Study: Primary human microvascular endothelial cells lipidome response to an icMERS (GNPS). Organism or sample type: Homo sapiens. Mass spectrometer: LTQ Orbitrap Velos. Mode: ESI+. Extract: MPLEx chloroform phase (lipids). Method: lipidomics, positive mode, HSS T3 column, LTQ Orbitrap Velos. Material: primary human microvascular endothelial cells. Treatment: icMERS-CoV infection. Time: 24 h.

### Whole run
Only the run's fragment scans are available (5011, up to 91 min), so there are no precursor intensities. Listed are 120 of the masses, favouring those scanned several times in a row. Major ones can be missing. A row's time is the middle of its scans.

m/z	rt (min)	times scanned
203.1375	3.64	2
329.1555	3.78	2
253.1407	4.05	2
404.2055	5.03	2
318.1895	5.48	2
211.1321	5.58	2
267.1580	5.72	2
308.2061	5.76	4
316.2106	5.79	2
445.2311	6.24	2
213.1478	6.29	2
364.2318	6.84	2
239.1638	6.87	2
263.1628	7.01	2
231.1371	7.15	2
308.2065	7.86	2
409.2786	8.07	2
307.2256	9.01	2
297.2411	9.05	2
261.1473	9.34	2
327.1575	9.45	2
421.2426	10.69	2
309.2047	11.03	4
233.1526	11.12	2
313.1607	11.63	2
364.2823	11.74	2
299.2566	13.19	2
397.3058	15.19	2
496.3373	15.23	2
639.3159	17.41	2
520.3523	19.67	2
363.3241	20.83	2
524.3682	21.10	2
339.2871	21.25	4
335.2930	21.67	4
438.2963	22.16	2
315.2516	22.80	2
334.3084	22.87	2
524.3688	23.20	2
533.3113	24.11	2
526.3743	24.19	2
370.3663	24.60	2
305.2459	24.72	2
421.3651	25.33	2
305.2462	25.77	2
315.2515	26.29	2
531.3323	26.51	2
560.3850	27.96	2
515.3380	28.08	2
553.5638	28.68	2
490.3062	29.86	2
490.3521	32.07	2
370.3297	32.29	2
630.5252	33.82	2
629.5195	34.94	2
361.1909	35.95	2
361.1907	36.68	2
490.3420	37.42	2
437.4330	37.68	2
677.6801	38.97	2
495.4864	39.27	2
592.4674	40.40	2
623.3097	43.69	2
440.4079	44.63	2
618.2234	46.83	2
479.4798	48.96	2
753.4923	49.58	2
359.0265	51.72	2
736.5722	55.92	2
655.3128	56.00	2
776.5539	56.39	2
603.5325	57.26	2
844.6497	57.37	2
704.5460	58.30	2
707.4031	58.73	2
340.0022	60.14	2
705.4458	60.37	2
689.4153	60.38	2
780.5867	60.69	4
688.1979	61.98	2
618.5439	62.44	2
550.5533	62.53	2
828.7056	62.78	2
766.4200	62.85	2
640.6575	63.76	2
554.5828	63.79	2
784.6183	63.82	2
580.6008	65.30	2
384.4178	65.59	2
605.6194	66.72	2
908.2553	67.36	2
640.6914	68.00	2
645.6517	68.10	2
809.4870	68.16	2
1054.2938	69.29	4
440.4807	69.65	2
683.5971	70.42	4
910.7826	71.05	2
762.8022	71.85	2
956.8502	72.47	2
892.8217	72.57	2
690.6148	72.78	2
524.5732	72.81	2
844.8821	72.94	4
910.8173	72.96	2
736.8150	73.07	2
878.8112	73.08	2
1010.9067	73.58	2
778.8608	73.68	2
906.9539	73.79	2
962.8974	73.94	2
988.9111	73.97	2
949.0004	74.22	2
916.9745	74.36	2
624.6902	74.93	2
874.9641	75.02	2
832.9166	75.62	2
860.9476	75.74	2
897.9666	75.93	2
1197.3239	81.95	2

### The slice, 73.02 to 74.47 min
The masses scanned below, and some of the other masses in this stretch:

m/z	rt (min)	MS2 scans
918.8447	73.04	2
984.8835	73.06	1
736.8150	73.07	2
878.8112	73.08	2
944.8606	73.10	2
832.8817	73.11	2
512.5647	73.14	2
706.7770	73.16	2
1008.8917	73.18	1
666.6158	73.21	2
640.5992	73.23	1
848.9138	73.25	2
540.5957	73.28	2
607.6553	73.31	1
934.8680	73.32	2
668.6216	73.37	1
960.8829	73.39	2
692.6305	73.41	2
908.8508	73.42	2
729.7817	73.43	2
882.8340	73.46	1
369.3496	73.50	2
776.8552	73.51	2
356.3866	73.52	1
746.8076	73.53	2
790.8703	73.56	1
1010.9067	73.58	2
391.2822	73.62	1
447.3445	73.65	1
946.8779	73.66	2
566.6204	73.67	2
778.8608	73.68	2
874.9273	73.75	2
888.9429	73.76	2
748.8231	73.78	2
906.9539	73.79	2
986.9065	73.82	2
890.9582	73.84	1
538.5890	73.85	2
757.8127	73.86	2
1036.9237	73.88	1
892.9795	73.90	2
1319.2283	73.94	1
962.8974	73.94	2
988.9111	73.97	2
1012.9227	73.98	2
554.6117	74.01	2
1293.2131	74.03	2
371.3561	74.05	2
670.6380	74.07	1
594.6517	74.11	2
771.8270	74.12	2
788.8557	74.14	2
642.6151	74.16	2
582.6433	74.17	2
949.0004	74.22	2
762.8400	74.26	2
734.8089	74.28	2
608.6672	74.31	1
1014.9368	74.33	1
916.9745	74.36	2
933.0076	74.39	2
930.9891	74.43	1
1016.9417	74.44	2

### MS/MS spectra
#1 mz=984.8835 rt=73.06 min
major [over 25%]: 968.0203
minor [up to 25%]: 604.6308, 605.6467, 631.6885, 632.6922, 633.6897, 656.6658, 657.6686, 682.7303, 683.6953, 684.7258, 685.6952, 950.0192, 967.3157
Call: Ion formula probably C63H116NO6+. What was isolated is the M+2 isotope of that ion.

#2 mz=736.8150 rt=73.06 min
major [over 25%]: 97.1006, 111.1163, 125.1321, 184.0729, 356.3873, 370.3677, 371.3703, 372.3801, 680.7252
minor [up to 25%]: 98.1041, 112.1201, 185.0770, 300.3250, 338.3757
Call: Small ions: 125.1321 C9H17+, 111.1163 C8H15+, 97.1006 C7H13+.

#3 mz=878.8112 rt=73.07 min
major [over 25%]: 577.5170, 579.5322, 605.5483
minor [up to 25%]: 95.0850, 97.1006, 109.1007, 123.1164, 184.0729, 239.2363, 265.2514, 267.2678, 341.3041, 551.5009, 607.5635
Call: triacylglycerol; TG 52:1; C55H104O6; [M+NH4]+.
Annotated peaks: 95.0850 = C7H11+ | 97.1006 = C7H13+ | 109.1007 = C8H13+ | 123.1164 = C9H15+ | 239.2363 = C16H31O+ | 265.2514 = C18H33O+ | 267.2678 = C18H35O+ | 341.3041 = C21H41O3+ | 551.5009 = C35H67O4+ | 577.5170 = C37H69O4+ | 579.5322 = C37H71O4+ | 605.5483 = C39H73O4+ | 607.5635 = C39H75O4+

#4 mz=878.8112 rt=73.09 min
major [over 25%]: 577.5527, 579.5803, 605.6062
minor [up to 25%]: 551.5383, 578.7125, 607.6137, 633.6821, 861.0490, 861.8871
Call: Ion formula probably C55H108NO6+. Confidence 0.76.
Annotated peaks: 551.5383 = C36H71O3+ | 577.5527 = C38H73O3+

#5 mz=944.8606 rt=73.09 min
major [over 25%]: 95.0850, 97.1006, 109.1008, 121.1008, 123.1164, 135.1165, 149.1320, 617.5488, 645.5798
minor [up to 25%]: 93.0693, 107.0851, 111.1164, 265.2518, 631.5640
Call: [M+NH4]+ of TG 57:3, C60H110O6 (rule-based lipid annotation).
Annotated peaks: 93.0693 = C7H9+ | 95.0850 = C7H11+ | 97.1006 = C7H13+ | 107.0851 = C8H11+ | 109.1008 = C8H13+ | 111.1164 = C8H15+ | 121.1008 = C9H13+ | 123.1164 = C9H15+ | 135.1165 = C10H15+ | 149.1320 = C11H17+ | 265.2518 = C18H33O+ | 617.5488 = C40H73O4+ | 631.5640 = C41H75O4+ | 645.5798 = C42H77O4+

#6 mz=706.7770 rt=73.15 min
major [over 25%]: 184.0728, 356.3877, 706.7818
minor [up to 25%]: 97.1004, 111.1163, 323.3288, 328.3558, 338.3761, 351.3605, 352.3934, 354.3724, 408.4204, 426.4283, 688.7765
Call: Small ions: 111.1163 C8H15+, 97.1004 C7H13+.

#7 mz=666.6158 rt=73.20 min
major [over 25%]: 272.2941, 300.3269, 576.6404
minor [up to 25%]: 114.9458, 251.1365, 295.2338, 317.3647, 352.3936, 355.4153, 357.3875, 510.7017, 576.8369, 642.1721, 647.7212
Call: Ion formula C45H80NO2+; adduct and structure open. A better scan would help confirm this.

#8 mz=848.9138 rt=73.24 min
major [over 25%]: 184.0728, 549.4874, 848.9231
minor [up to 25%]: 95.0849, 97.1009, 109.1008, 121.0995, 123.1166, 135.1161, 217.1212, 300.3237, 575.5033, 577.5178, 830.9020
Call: Mass differences fit H2O to 830.9020. Small ions: 135.1161 C10H15+, 123.1166 C9H15+, 109.1008 C8H13+, 97.1009 C7H13+, 95.0849 C7H11+.

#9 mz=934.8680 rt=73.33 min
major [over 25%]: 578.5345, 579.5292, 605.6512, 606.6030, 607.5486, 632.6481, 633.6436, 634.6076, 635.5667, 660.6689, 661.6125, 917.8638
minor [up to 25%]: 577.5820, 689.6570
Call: Ion formula probably C59H114NO6+. What was isolated is the M+2 isotope of that ion.

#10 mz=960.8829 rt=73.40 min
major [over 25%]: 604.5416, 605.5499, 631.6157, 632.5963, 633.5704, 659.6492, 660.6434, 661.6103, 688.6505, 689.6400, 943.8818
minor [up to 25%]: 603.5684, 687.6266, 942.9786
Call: Ion formula probably C61H116NO6+. What was isolated is the M+2 isotope of that ion.

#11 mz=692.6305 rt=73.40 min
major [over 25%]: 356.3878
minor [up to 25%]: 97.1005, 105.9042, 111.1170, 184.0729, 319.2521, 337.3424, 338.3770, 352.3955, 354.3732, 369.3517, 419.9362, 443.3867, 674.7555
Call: Ion formula C47H82NO2+; adduct and structure open. A better scan would help confirm this. Confidence 0.98.
Annotated peaks: 97.1005 = C7H13+ | 338.3770 = C23H48N+ | 354.3732 = C23H48NO+ | 356.3878 = C23H50NO+

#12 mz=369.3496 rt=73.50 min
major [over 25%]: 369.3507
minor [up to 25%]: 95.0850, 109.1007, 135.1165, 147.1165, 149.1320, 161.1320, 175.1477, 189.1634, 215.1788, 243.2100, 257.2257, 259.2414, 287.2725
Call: Ion formula C27H45+; adduct and structure open. Confidence 1.00. Likely class: Steroids and steroid derivatives.
Annotated peaks: 95.0850 = C7H11+ | 109.1007 = C8H13+ | 135.1165 = C10H15+ | 147.1165 = C11H15+ | 149.1320 = C11H17+ | 161.1320 = C12H17+ | 175.1477 = C13H19+ | 189.1634 = C14H21+ | 215.1788 = C16H23+ | 243.2100 = C18H27+ | 257.2257 = C19H29+ | 259.2414 = C19H31+ | 287.2725 = C21H35+ loss of C6H10 | 369.3507 = C27H45+ precursor

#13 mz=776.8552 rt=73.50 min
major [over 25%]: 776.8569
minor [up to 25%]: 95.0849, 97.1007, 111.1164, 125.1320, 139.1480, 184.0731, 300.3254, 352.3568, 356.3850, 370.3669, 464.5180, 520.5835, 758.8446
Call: Mass differences fit H2O to 758.8446. Small ions: 139.1480 C10H19+, 125.1320 C9H17+, 111.1164 C8H15+, 97.1007 C7H13+, 95.0849 C7H11+.

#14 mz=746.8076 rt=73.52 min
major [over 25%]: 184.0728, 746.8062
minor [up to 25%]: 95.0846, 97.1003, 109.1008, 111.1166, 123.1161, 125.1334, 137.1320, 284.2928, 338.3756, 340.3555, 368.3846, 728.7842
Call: Small ions: 137.1320 C10H17+, 123.1161 C9H15+, 111.1166 C8H15+, 109.1008 C8H13+, 97.1003 C7H13+, 95.0846 C7H11+.

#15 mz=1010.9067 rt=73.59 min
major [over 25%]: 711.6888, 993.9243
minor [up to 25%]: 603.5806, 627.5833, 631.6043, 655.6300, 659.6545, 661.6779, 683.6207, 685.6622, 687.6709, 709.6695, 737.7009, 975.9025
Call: Ion formula probably C65H120NO6+. Some main peaks are unassigned, so the spectrum may be mixed.

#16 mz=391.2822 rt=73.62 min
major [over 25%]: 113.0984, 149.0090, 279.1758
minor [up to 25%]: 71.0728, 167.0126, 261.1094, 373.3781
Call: Ion formula probably C24H39O4+. Some main peaks are unassigned, so the spectrum may be mixed.

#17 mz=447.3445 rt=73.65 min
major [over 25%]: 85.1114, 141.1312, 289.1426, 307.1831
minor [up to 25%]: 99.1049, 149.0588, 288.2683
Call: Ion formula probably C28H47O4+. Some main peaks are unassigned, so the spectrum may be mixed.

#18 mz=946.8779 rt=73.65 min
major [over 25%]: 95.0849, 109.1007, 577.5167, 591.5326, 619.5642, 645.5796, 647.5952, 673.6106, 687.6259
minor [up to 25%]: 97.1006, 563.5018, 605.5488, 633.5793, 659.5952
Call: Lipid: TG 57:2 (C60H112O6, [M+NH4]+).
Annotated peaks: 95.0849 = C7H11+ | 97.1006 = C7H13+ | 109.1007 = C8H13+ | 563.5018 = C36H67O4+ | 577.5167 = C37H69O4+ | 591.5326 = C38H71O4+ | 605.5488 = C39H73O4+ | 619.5642 = C40H75O4+ | 633.5793 = C41H77O4+ | 645.5796 = C42H77O4+ | 647.5952 = C42H79O4+ | 659.5952 = C43H79O4+ | 673.6106 = C44H81O4+ | 687.6259 = C45H83O4+

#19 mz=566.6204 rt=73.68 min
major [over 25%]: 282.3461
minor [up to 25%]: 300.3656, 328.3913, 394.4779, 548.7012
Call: Ion formula C38H80NO+; adduct and structure open. A better scan would help confirm this.

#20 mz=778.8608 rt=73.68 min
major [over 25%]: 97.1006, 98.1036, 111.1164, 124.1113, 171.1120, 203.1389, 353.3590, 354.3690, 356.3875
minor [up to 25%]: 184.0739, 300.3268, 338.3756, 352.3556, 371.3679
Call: Small ions: 171.1120 C8H15N2O2+, 124.1113 C8H14N+, 111.1164 C8H15+, 97.1006 C7H13+.

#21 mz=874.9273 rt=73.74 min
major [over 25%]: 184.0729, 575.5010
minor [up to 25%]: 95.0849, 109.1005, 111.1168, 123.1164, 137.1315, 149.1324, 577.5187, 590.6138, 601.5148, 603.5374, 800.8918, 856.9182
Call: Mass differences fit H2O to 856.9182. Small ions: 149.1324 C11H17+, 137.1315 C10H17+, 123.1164 C9H15+, 111.1168 C8H15+, 109.1005 C8H13+, 95.0849 C7H11+.

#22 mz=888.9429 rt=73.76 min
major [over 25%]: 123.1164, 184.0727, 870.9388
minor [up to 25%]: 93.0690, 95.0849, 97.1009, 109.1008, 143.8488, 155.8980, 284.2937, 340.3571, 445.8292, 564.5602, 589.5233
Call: Small ions: 123.1164 C9H15+, 109.1008 C8H13+, 97.1009 C7H13+, 95.0849 C7H11+, 93.0690 C7H9+.

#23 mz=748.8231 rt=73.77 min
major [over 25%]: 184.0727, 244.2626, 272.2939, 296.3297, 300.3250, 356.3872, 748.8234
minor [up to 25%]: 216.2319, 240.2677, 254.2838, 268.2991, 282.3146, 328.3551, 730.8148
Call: Mass differences fit H2O to 730.8148.

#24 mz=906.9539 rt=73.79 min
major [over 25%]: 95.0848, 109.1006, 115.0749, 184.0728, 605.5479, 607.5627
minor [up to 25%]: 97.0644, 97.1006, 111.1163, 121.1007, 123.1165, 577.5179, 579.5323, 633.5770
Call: Small ions: 123.1165 C9H15+, 121.1007 C9H13+, 115.0749 C6H11O2+, 111.1163 C8H15+, 109.1006 C8H13+, 97.1006 C7H13+, 97.0644 C6H9O+, 95.0848 C7H11+.

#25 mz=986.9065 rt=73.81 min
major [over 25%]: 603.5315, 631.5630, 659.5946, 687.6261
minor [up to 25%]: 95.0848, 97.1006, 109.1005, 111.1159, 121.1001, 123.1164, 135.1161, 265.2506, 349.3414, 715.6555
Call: [M+NH4]+ of TG 60:3, C63H116O6 (rule-based lipid annotation).
Annotated peaks: 95.0848 = C7H11+ | 97.1006 = C7H13+ | 109.1005 = C8H13+ | 111.1159 = C8H15+ | 121.1001 = C9H13+ | 123.1164 = C9H15+ | 135.1161 = C10H15+ | 265.2506 = C18H33O+ | 603.5315 = C39H71O4+ | 631.5630 = C41H75O4+ | 659.5946 = C43H79O4+ | 687.6261 = C45H83O4+ | 715.6555 = C47H87O4+

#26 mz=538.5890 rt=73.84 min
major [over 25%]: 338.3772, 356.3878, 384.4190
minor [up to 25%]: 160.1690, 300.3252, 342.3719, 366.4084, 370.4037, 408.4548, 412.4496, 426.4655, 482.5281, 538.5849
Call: Ion formula C36H76NO+; adduct and structure open. Confidence 0.96.
Annotated peaks: 300.3252 = C19H42NO+ | 338.3772 = C23H48N+ | 356.3878 = C23H50NO+ | 366.4084 = C25H52N+ | 384.4190 = C25H54NO+ | 426.4655 = C28H60NO+ | 538.5849 = C36H76NO+ precursor

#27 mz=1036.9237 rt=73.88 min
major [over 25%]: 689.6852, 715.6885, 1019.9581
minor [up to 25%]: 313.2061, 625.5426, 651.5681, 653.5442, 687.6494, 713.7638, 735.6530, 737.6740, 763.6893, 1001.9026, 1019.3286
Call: Ion formula probably C67H122NO6+.

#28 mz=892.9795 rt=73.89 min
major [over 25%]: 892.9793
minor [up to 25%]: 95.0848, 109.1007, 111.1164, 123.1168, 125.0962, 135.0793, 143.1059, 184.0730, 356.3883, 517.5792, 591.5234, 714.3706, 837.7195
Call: Small ions: 143.1059 C8H15O2+, 125.0962 C8H13O+, 123.1168 C9H15+, 111.1164 C8H15+, 109.1007 C8H13+, 95.0848 C7H11+.

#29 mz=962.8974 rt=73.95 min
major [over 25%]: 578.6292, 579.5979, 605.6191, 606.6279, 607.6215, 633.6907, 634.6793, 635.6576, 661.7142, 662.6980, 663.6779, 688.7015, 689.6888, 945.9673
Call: Ion formula probably C61H118NO6+. What was isolated is the M+2 isotope of that ion.

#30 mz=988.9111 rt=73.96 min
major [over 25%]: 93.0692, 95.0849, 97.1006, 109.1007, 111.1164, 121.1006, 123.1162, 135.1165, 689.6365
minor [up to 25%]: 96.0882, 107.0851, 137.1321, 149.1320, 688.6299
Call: Ion formula probably C63H120NO6+.

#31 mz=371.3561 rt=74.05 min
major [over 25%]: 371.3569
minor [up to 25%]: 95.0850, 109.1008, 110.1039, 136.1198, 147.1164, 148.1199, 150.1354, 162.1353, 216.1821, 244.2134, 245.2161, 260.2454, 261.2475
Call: Small ions: 147.1164 C11H15+, 109.1008 C8H13+, 95.0850 C7H11+.

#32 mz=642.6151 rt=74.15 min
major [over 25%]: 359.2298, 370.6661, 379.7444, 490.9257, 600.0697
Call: Ion formula probably C43H80NO2+.

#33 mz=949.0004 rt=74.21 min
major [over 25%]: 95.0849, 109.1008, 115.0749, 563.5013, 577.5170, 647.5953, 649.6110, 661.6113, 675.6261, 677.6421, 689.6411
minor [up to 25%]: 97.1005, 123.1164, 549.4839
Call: Small ions: 123.1164 C9H15+, 115.0749 C6H11O2+, 109.1008 C8H13+, 97.1005 C7H13+, 95.0849 C7H11+.

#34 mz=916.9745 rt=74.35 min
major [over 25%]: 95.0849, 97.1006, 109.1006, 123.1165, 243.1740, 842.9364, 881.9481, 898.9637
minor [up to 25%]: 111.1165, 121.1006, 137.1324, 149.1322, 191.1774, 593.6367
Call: Ion formula probably C62H126NO2+. Confidence 0.58.
Annotated peaks: 95.0849 = C7H11+ | 97.1006 = C7H13+ | 109.1006 = C8H13+ | 111.1165 = C8H15+ | 121.1006 = C9H13+ | 123.1165 = C9H15+ | 137.1324 = C10H17+ | 149.1322 = C11H17+ | 842.9364 = C59H120N+ loss of C3H6O2 | 898.9637 = C62H124NO+ loss of H2O

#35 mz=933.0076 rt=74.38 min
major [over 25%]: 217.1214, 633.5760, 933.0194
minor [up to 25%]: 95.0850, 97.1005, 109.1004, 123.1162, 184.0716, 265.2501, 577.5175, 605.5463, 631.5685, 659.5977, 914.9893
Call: Small ions: 123.1162 C9H15+, 109.1004 C8H13+, 97.1005 C7H13+, 95.0850 C7H11+.

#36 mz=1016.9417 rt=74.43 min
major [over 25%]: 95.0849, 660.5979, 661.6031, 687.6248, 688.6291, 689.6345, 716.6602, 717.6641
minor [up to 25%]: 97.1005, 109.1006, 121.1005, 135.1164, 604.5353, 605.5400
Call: Ion formula probably C65H124NO6+. What was isolated is the M+2 isotope of that ion.

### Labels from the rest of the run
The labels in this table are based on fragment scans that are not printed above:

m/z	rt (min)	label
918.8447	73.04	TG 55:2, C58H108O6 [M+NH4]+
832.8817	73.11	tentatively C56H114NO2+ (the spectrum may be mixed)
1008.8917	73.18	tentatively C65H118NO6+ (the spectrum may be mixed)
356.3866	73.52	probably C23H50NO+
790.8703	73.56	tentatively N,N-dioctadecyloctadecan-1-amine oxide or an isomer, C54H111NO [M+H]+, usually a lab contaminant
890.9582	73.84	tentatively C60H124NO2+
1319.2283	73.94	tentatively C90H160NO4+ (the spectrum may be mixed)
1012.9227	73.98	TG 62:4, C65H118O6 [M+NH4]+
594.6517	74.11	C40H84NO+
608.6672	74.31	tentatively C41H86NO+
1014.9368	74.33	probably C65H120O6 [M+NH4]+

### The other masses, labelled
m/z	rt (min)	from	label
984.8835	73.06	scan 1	perhaps an isotope peak of C63H116NO6+
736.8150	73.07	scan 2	unknown
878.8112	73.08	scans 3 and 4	TG 52:1, C55H104O6 [M+NH4]+
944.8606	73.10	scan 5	TG 57:3, C60H110O6 [M+NH4]+
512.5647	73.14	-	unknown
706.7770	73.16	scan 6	unknown
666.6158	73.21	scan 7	probably C45H80NO2+
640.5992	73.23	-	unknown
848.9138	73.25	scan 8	unknown
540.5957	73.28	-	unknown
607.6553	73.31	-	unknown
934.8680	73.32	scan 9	perhaps an isotope peak of C59H114NO6+
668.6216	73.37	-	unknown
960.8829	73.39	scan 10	perhaps an isotope peak of C61H116NO6+
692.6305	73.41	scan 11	probably C47H82NO2+
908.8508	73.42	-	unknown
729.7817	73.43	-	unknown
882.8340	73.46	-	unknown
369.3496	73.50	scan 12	C27H45+
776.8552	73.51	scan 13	unknown
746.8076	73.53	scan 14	unknown
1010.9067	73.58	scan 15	tentatively C65H120NO6+ (the spectrum may be mixed)
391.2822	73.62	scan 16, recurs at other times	tentatively C24H39O4+ (the spectrum may be mixed) (perhaps background, or a peak's tail)
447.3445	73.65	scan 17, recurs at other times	tentatively C28H47O4+ (the spectrum may be mixed) (perhaps background, or a peak's tail)
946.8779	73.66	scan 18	TG 57:2, C60H112O6 [M+NH4]+
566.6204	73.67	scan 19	probably C38H80NO+
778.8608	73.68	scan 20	unknown
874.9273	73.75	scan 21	unknown
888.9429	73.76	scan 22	unknown
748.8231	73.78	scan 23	unknown
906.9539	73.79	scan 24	unknown
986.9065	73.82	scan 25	TG 60:3, C63H116O6 [M+NH4]+
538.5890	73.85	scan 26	C36H76NO+
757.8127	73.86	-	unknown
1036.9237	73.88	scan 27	tentatively C67H122NO6+
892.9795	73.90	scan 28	unknown
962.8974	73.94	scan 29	perhaps an isotope peak of C61H118NO6+
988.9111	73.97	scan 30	perhaps an isotope peak of C63H120NO6+
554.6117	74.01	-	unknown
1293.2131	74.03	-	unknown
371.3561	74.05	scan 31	unknown
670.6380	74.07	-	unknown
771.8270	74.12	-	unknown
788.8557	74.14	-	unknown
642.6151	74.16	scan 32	tentatively C43H80NO2+
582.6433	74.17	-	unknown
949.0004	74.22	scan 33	unknown
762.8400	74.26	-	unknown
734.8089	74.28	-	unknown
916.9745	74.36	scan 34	tentatively C62H126NO2+
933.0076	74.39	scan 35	unknown
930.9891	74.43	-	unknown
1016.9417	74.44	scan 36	perhaps an isotope peak of C65H124NO6+